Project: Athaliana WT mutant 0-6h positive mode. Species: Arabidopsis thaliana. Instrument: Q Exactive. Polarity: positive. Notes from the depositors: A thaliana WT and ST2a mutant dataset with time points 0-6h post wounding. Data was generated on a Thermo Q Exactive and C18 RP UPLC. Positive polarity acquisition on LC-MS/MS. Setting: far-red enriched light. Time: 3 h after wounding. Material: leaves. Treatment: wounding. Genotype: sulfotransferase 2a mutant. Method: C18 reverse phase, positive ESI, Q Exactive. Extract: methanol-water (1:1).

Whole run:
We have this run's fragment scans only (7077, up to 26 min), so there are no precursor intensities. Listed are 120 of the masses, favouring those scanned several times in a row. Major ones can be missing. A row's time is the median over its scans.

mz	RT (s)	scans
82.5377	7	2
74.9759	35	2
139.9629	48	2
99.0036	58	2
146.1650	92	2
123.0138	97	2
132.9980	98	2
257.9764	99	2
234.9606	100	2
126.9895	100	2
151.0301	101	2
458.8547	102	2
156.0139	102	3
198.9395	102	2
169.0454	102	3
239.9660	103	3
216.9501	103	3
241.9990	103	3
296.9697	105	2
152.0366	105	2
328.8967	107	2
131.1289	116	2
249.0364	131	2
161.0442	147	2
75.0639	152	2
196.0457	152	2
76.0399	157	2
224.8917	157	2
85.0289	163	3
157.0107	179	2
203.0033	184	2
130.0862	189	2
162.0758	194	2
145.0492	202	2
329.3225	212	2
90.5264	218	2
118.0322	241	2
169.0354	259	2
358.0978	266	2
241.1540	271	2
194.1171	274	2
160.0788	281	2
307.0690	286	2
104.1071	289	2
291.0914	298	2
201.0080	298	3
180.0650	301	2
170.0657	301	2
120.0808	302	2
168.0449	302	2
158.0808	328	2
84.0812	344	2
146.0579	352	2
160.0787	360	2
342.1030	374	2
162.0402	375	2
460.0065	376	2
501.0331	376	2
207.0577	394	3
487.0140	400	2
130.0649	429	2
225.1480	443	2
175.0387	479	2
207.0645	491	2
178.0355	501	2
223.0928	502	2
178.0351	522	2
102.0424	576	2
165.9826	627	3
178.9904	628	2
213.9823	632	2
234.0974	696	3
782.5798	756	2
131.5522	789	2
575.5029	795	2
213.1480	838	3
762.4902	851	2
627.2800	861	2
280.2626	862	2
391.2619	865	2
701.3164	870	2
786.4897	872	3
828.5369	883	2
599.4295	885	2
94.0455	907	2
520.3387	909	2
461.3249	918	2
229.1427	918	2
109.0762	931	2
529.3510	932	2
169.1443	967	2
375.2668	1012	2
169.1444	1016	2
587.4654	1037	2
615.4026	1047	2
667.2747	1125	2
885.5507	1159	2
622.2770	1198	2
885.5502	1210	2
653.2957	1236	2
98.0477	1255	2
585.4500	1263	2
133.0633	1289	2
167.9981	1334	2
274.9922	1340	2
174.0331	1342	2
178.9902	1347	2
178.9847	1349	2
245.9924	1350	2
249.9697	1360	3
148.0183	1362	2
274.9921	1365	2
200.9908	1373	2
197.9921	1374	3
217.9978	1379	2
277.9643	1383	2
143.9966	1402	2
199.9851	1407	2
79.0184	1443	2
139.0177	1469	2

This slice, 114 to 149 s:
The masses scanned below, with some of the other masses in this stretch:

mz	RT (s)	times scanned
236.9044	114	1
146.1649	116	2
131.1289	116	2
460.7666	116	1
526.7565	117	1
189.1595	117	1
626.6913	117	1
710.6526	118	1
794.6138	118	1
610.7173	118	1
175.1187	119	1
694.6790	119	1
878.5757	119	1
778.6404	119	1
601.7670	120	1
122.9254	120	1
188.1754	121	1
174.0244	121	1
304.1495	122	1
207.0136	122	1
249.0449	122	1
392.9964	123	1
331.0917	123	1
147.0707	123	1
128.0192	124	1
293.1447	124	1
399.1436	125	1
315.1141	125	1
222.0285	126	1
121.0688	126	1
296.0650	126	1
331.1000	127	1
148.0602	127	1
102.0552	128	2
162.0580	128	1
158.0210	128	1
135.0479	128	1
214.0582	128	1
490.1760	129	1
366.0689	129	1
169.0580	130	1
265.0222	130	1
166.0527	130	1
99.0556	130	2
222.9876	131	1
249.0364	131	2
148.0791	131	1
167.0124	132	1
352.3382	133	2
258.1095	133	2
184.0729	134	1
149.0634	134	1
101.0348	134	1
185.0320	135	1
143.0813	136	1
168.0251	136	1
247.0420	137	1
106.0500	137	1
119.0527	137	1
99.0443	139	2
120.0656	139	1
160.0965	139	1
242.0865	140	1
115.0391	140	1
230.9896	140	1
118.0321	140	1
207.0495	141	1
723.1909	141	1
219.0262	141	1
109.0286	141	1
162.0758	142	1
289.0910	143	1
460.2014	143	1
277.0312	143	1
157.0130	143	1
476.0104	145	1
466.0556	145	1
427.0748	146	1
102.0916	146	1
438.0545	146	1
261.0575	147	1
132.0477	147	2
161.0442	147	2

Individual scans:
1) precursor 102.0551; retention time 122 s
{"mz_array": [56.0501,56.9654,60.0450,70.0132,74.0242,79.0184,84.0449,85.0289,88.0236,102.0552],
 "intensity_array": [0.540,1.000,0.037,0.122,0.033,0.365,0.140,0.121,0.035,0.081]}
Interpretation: Neutral losses: NH3 to 85.0289, H2O to 84.0449, CH2O2 to 56.0501. Best ion formula, uncertain: C4H8NO2+. May be an in-source fragment. Some main peaks are unassigned, so the spectrum may be mixed.

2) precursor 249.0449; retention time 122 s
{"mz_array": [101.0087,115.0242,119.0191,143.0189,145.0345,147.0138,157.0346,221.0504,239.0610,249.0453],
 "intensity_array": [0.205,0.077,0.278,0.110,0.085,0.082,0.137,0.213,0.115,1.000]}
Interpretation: Neutral losses: CO to 221.0504. No confident formula. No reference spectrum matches.

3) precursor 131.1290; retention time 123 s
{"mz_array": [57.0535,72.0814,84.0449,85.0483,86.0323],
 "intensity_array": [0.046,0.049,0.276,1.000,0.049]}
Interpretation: Ion formula C5H15N4+; adduct and structure open. Some main peaks are unassigned, so the spectrum may be mixed.

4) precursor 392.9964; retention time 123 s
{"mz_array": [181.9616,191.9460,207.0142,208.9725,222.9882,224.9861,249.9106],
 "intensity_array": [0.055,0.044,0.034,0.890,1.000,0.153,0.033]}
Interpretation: Reads as inorganic or metal-containing ion.

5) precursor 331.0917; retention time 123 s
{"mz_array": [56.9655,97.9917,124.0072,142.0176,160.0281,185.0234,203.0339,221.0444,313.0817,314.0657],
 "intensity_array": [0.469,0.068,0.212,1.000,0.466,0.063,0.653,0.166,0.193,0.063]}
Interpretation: Reads as calcium adduct ion (CaC10H19N4O6+).

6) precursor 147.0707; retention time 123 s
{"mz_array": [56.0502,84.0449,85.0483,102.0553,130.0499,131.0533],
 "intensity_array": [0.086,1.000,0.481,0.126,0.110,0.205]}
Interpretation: Fragments with one fitting formula: 56.0502 C3H6N+. No confident formula. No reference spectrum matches.

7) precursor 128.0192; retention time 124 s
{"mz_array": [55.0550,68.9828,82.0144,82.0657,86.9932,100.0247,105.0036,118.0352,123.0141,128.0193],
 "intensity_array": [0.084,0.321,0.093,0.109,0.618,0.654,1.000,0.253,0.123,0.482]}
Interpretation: Reads as magnesium adduct ion (MgC3H6NO3+).

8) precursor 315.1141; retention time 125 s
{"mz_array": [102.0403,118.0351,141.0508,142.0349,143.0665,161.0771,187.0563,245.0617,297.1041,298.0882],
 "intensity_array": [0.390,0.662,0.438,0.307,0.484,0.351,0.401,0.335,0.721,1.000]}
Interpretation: Neutral losses: NH3 to 298.0882, H2O to 297.1041. No confident formula. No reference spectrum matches.

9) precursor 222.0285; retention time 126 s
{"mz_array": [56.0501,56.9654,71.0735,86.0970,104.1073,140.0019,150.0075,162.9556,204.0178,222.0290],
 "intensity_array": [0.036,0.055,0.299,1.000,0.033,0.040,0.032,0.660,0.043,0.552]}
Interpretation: Neutral losses: C3H9N to 162.9556. [M+K]+ of C5H14NO4P; best candidate, uncertain: Phosphocholine, C[N+](C)(C)CCOP(=O)([O-])O.
Possible structures for C5H14NO4P [M+K]+ (probability): Phosphocholine, C[N+](C)(C)CCOP(=O)([O-])O: 0.57; none of these: 0.43

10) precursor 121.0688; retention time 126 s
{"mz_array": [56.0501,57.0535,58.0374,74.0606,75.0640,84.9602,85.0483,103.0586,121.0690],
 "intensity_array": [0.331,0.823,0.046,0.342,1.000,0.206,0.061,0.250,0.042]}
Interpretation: Neutral losses: H2O to 103.0586, CH2O2 to 75.0640, CH2O2 + H2O to 57.0535. Ion formula C4H10NO3+; adduct and structure open. The selected precursor is its M+1 isotope peak.

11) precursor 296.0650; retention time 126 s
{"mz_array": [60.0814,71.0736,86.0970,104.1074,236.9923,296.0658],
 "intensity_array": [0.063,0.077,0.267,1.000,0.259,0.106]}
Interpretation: Neutral losses: C3H9N to 236.9923. [M+K]+ of C8H20NO6P; best candidate, uncertain: Glycero-3-phosphocholine, C[N+](C)(C)CCOP(=O)([O-])OCC(O)CO. Class: Glycerophospholipids.
Possible structures for C8H20NO6P [M+K]+ (probability): Glycero-3-phosphocholine, C[N+](C)(C)CCOP(=O)([O-])OCC(O)CO: 0.63; none of these: 0.37

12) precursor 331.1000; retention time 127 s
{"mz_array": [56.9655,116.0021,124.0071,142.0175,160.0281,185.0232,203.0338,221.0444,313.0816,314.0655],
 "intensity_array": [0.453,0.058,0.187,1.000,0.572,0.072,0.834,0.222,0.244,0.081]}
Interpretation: Best ion formula, uncertain: C10H20KN4O6+. Another ion of the same compound would help confirm this.

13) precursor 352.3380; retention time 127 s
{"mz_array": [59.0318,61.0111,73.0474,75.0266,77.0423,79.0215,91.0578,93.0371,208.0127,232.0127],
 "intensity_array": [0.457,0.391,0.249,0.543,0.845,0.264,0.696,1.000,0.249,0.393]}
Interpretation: No confident formula. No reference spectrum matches.

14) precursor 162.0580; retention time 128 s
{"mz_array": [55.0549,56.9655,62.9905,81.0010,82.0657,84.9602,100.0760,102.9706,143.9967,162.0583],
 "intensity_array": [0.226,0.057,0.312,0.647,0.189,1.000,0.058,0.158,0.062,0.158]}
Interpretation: Best ion formula, uncertain: C6H12NO2S+.
Possible structures for C6H11NO2S [M+H]+ (probability): 5-methylsulfonylpentanenitrile, CS(=O)(=O)CCCCC#N: 0.15; 3-methyl-3-methylsulfonylbutanenitrile, CC(C)(CC#N)S(C)(=O)=O: 0.04; 3-methylsulfonylpentanenitrile, CCC(CC#N)S(C)(=O)=O: 0.04; none of these: 0.77

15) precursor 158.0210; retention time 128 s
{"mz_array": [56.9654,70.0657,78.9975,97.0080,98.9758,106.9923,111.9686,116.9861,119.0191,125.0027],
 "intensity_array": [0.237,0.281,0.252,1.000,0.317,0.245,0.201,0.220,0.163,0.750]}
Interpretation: Best ion formula, uncertain: C4H9KNO3+. Another ion of the same compound would help confirm this. Some main peaks are unassigned, so the spectrum may be mixed.

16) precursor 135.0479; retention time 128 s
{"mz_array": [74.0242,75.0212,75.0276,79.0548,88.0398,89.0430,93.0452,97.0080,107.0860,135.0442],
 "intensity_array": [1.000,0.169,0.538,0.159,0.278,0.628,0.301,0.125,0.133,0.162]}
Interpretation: Neutral losses: CH2O2 to 89.0430, C2H4O2 to 75.0276. Ion formula C4H8NO4+; adduct and structure open. The selected precursor is its M+1 isotope peak.

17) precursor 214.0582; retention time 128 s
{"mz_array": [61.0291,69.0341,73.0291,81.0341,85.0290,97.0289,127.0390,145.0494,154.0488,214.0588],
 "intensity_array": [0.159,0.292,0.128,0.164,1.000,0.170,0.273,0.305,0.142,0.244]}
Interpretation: Fragments with one fitting formula: 97.0289 C5H5O2+, 85.0290 C4H5O2+, 81.0341 C5H5O+, 69.0341 C4H5O+, 61.0291 C2H5O2+. No confident formula. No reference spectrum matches.

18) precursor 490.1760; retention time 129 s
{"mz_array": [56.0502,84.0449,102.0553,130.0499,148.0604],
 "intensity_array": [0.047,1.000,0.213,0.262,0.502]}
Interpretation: Level 4: C17H32NO15+.

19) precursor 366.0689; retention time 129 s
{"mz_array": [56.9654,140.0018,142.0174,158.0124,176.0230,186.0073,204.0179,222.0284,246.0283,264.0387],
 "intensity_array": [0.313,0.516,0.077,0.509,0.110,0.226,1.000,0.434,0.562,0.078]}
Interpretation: Reads as metal adduct ion.

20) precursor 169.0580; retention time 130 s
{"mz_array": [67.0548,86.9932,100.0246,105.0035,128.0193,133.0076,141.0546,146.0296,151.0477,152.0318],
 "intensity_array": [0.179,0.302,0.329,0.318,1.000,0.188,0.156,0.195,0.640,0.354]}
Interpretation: Neutral losses: NH3 to 152.0318, H2O to 151.0477. Tentatively Glutamine, NC(=O)CCC(N)C(=O)O or a related isomer (C5H10N2O3, [M+Na]+).
Possible structures for C5H10N2O3 [M+Na]+ (probability): Glutamine, NC(=O)CCC(N)C(=O)O: 0.28; Isoglutamine, NC(=O)C(N)CCC(=O)O: 0.04; none of these: 0.68

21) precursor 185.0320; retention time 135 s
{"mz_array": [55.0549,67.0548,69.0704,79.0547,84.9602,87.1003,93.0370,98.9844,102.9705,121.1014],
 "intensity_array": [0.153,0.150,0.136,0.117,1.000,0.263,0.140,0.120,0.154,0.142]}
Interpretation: Best ion formula, uncertain: C5H10KN2O3+. Another ion of the same compound would help confirm this. Some main peaks are unassigned, so the spectrum may be mixed.

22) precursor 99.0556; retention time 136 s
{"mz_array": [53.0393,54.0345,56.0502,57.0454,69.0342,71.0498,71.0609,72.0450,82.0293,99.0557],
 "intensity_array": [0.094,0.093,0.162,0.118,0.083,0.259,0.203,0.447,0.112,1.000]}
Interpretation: Neutral losses: HCN to 72.0450, CO to 71.0609, C2H2O to 57.0454, HNCO to 56.0502. C4H7N2O+; most likely C4H6N2O as [M+H]+. No structure assigned.
Possible structures for C4H6N2O [M+H]+ (probability): 4H-1,4-oxazin-3-amine, NC1=COC=CN1: 0.05; 3-Amino-5-methylisoxazole, Cc1cc(N)no1: 0.05; none of these: 0.90

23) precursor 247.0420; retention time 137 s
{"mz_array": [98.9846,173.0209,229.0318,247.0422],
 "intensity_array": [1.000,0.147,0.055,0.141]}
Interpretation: C7H12NaO8+; most likely C7H12O8 as [M+Na]+. No structure assigned. A better scan would help confirm this.
Possible structures for C7H12O8 [M+Na]+ (probability): 2,3,4,5,6-pentahydroxy-7-oxoheptanoic acid, O=CC(O)C(O)C(O)C(O)C(O)C(=O)O: 0.06; 2,3-dihydroxy-3-(3,4,5-trihydroxyoxolan-2-yl)propanoic acid, O=C(O)C(O)C(O)C1OC(O)C(O)C1O: 0.05; 2,3,4,5-tetrahydroxyheptanedioic acid, O=C(O)CC(O)C(O)C(O)C(O)C(=O)O: 0.03; none of these: 0.86

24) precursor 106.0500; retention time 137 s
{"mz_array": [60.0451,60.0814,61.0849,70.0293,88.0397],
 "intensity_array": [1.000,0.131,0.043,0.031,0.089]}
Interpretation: Neutral losses: CH2O2 to 60.0451. [M+H]+ of C3H7NO3, probably SERINE, NC(CO)C(=O)O. Class: Carboxylic acids and derivatives.
Possible structures for C3H7NO3 [M+H]+ (probability): SERINE, NC(CO)C(=O)O: 0.74; none of these: 0.26

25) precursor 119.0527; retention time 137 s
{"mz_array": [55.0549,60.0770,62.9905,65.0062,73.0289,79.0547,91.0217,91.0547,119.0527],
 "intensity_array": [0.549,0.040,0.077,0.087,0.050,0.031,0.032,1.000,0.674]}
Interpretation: C5H11OS+; most likely C5H10OS as [M+H]+. No structure assigned.

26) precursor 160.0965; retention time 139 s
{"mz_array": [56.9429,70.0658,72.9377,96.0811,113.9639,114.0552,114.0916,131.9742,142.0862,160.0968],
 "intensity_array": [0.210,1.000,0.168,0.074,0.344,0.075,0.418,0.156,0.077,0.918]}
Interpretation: Neutral losses: CH2O2 to 114.0916. C7H14NO3+; most likely C7H13NO3 as [M+H]+. No structure assigned.
Possible structures for C7H13NO3 [M+H]+ (probability): Medicanine, O=C(O)C1CCN1CCCO: 0.41; 1-(2-hydroxyethyl)pyrrolidine-2-carboxylic acid, O=C(O)C1CCCN1CCO: 0.06; 1-(1-hydroxyethyl)pyrrolidine-2-carboxylic acid, CC(O)N1CCCC1C(=O)O: 0.05; none of these: 0.48

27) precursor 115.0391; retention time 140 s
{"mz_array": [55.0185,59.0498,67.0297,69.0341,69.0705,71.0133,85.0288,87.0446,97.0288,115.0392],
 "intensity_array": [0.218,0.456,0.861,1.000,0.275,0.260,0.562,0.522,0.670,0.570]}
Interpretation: Neutral losses: H2O to 97.0288, CO to 87.0446, CH2O to 85.0288, CH2O2 to 69.0341. Fragments with one fitting formula: 97.0288 C5H5O2+, 87.0446 C4H7O2+, 85.0288 C4H5O2+, 69.0341 C4H5O+, 67.0297 C3H3N2+. No confident formula. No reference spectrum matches.

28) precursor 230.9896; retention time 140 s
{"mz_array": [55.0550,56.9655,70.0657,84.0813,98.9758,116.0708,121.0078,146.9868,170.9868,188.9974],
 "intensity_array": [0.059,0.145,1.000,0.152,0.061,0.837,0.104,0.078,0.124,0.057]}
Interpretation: No confident formula. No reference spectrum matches.

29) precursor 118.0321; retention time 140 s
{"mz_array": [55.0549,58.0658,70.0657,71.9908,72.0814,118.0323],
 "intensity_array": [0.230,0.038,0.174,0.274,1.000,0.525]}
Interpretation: Neutral losses: C2H6O to 71.9908. Fragments with one fitting formula: 70.0657 C4H8N+, 55.0549 C4H7+. Possible markers: 70.0657 (proline immonium). No confident formula. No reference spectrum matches.

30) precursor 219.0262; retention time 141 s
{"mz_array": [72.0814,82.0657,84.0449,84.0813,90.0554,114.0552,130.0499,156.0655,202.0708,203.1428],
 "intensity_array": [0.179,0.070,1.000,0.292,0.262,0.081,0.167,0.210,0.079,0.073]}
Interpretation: Fragments with one fitting formula: 130.0499 C5H8NO3+. No confident formula. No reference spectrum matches.

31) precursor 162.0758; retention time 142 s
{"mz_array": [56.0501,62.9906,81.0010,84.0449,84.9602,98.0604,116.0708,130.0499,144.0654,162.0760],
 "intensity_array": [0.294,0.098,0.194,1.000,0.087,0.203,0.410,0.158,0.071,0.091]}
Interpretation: C6H12NO4+; most likely C6H11NO4 as [M+H]+. No structure assigned.
Possible structures for C6H11NO4 [M+H]+ (probability): Glutamic acid gamma methyl ester, COC(=O)CCC(N)C(=O)O: 0.36; Aminoadipate, NC(CCCC(=O)O)C(=O)O: 0.11; none of these: 0.53

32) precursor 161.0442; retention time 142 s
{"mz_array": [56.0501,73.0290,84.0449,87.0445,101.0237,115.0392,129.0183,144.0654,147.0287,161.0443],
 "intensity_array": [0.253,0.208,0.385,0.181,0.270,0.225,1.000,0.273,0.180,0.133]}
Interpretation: Neutral losses: CH4O to 129.0183, CH2O2 to 115.0392, C2H4O2 to 101.0237, C2H2O3 to 87.0445. C6H9O5+; most likely C6H8O5 as [M+H]+. No structure assigned.
Possible structures for C6H8O5 [M+H]+ (probability): 2-hydroxy-3,4-dimethoxy-2H-furan-5-one, COC1=C(OC)C(O)OC1=O: 0.08; COC1=C(O)C(=O)OC1OC (in silico): 0.05; none of these: 0.87

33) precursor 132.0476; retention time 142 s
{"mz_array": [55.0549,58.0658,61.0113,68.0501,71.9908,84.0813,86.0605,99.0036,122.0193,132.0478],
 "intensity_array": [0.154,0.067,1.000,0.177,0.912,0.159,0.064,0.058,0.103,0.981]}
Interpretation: C5H10NOS+; most likely C5H9NOS as [M+H]+. No structure assigned.
Possible structures for C5H9NOS [M+H]+ (probability): 3-cyanopropyl-methyl-oxidosulfanium, C[S+]([O-])CCCC#N: 0.19; none of these: 0.81

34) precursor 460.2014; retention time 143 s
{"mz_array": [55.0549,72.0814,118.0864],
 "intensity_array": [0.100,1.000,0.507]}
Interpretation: Fragments with one fitting formula: 118.0864 C5H12NO2+, 72.0814 C4H10N+, 55.0549 C4H7+. Candidate ion formulas, none certain: C17H34NO13+ 0.86. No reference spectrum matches.

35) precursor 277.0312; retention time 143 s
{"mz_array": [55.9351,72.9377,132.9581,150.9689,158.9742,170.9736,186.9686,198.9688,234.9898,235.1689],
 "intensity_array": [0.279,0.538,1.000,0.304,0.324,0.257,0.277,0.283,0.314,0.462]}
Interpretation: Reads as inorganic or metal-containing ion.

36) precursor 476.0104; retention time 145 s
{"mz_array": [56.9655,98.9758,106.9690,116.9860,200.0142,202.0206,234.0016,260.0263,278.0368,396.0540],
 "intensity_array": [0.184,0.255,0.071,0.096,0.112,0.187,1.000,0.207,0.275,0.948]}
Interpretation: Tentatively Glucoraphanin, C[S+]([O-])CCCCC(=NOS(=O)(=O)O)SC1OC(CO)C(O)C(O)C1O or a related isomer (C12H23NO10S3, [M+K]+). Class: Organooxygen compounds. A better scan would help confirm this.
Possible structures for C12H23NO10S3 [M+K]+ (probability): Glucoraphanin, C[S+]([O-])CCCCC(=NOS(=O)(=O)O)SC1OC(CO)C(O)C(O)C1O: 0.39; none of these: 0.61

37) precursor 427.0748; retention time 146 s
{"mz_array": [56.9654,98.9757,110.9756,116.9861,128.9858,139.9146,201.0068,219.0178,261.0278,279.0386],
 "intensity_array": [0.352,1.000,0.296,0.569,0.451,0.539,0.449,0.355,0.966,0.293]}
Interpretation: Reads as calcium adduct ion (CaC10H26NO12Cl+).

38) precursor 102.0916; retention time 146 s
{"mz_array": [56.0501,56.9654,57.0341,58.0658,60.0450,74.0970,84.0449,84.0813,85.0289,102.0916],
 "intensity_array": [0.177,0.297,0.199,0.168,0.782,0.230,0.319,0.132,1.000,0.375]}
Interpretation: Neutral losses: CO to 74.0970, C3H6 to 60.0450, C2H7N to 57.0341, C2H6O to 56.0501. Best ion formula, uncertain: C5H12NO+.

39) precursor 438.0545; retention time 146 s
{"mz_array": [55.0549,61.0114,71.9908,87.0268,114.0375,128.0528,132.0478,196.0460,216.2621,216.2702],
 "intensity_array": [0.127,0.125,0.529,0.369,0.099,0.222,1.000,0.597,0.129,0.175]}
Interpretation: Comes out with scan 36, and the two masses fit one molecule, C12H23NO10S3, as [M+K]+ there and [M+H]+ here. Level 3: C12H23NO10S3 | [M+H]+ | Glucoraphanin or isomer | O(N=C(CCCCS(C)=O)SC1OC(CO)C(O)C(O)C1O)S(=O)(=O)O

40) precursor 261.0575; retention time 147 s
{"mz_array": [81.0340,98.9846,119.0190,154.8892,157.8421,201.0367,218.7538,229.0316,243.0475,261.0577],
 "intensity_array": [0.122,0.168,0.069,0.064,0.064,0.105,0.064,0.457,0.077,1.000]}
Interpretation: Neutral losses: H2O to 243.0475, CH4O to 229.0316, C2H4O2 to 201.0367. Ion formula C8H14NaO8+; adduct and structure open. A better scan would help confirm this.

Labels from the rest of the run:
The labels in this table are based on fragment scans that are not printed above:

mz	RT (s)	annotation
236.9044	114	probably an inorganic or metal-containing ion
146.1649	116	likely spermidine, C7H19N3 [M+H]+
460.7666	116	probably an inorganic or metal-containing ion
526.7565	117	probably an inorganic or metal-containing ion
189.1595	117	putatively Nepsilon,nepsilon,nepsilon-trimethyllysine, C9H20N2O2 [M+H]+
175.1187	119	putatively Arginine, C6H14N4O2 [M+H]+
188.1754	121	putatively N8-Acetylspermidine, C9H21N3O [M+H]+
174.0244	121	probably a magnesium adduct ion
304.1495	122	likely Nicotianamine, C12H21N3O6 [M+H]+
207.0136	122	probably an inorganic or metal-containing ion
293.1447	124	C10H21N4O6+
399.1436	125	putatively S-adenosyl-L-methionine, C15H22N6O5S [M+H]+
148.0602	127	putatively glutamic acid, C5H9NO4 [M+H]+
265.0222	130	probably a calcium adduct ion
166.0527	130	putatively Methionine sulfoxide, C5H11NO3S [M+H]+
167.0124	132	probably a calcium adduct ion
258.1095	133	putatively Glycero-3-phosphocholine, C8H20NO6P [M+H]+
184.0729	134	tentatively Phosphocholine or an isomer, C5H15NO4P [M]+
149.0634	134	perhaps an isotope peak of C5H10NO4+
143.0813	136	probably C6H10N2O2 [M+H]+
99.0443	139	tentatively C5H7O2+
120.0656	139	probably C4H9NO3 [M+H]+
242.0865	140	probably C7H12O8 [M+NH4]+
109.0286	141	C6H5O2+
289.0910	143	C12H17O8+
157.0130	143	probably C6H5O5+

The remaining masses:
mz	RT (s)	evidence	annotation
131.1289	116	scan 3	probably C5H15N4+ (the spectrum may be mixed)
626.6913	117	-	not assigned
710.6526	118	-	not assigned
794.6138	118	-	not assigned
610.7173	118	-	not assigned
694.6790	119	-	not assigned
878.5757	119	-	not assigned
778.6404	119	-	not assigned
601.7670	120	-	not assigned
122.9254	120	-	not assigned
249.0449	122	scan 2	not assigned
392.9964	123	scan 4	probably an inorganic or metal-containing ion
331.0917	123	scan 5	probably a calcium adduct ion
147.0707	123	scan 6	not assigned
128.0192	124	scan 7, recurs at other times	probably a magnesium adduct ion (perhaps background, or a peak's tail)
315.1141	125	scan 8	not assigned
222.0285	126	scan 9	tentatively Phosphocholine, C5H14NO4P [M+K]+
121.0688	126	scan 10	perhaps an isotope peak of C4H10NO3+
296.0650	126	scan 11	tentatively Glycero-3-phosphocholine, C8H20NO6P [M+K]+
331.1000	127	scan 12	tentatively C10H20KN4O6+
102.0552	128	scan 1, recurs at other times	tentatively C4H8NO2+ (the spectrum may be mixed) (perhaps background, or a peak's tail)
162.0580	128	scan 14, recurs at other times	tentatively C6H12NO2S+ (perhaps background, or a peak's tail)
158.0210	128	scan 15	tentatively C4H9KNO3+ (the spectrum may be mixed)
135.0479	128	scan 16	perhaps an isotope peak of C4H8NO4+
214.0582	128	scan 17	not assigned
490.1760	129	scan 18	C17H32NO15+
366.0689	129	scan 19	probably a metal adduct ion
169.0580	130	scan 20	tentatively Glutamine or an isomer, C5H10N2O3 [M+Na]+
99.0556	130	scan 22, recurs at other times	probably C4H6N2O [M+H]+ (perhaps background, or a peak's tail)
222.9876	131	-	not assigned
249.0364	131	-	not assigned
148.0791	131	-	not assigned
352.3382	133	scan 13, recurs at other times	not assigned (perhaps background, or a peak's tail)
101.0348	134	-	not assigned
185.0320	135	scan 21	tentatively C5H10KN2O3+ (the spectrum may be mixed)
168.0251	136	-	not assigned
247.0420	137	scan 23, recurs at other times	probably C7H12O8 [M+Na]+ (perhaps background, or a peak's tail)
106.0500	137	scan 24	likely SERINE, C3H7NO3 [M+H]+
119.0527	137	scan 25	probably C5H10OS [M+H]+
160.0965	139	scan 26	probably C7H13NO3 [M+H]+
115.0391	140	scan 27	not assigned
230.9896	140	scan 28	not assigned
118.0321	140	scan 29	not assigned
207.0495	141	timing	probably [M+H-H2O]+ of the molecule that gives 242.0865 (C7H12O8)
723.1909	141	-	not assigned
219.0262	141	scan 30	not assigned
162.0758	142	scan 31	probably C6H11NO4 [M+H]+
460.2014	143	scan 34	not assigned
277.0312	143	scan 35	probably an inorganic or metal-containing ion
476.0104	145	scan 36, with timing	probably [M+K]+ of the molecule that gives 438.0545 (tentatively Glucoraphanin or an isomer)
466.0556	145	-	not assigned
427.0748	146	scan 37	probably a calcium adduct ion
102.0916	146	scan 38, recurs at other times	tentatively C5H12NO+ (perhaps background, or a peak's tail)
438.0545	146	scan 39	tentatively Glucoraphanin or an isomer, C12H23NO10S3 [M+H]+
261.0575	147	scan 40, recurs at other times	probably C8H14NaO8+ (perhaps background, or a peak's tail)
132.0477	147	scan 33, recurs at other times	probably C5H9NOS [M+H]+ (perhaps background, or a peak's tail)
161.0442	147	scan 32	probably C6H8O5 [M+H]+

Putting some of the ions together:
- At 140 s, 2 masses probably come from one molecule, C7H12O8: 242.0865 [M+NH4]+ and 207.0495 [M+H-H2O]+.
- At 146 s, 2 masses probably come from one molecule, tentatively Glucoraphanin or an isomer (C12H23NO10S3): 438.0545 [M+H]+ and 476.0104 [M+K]+.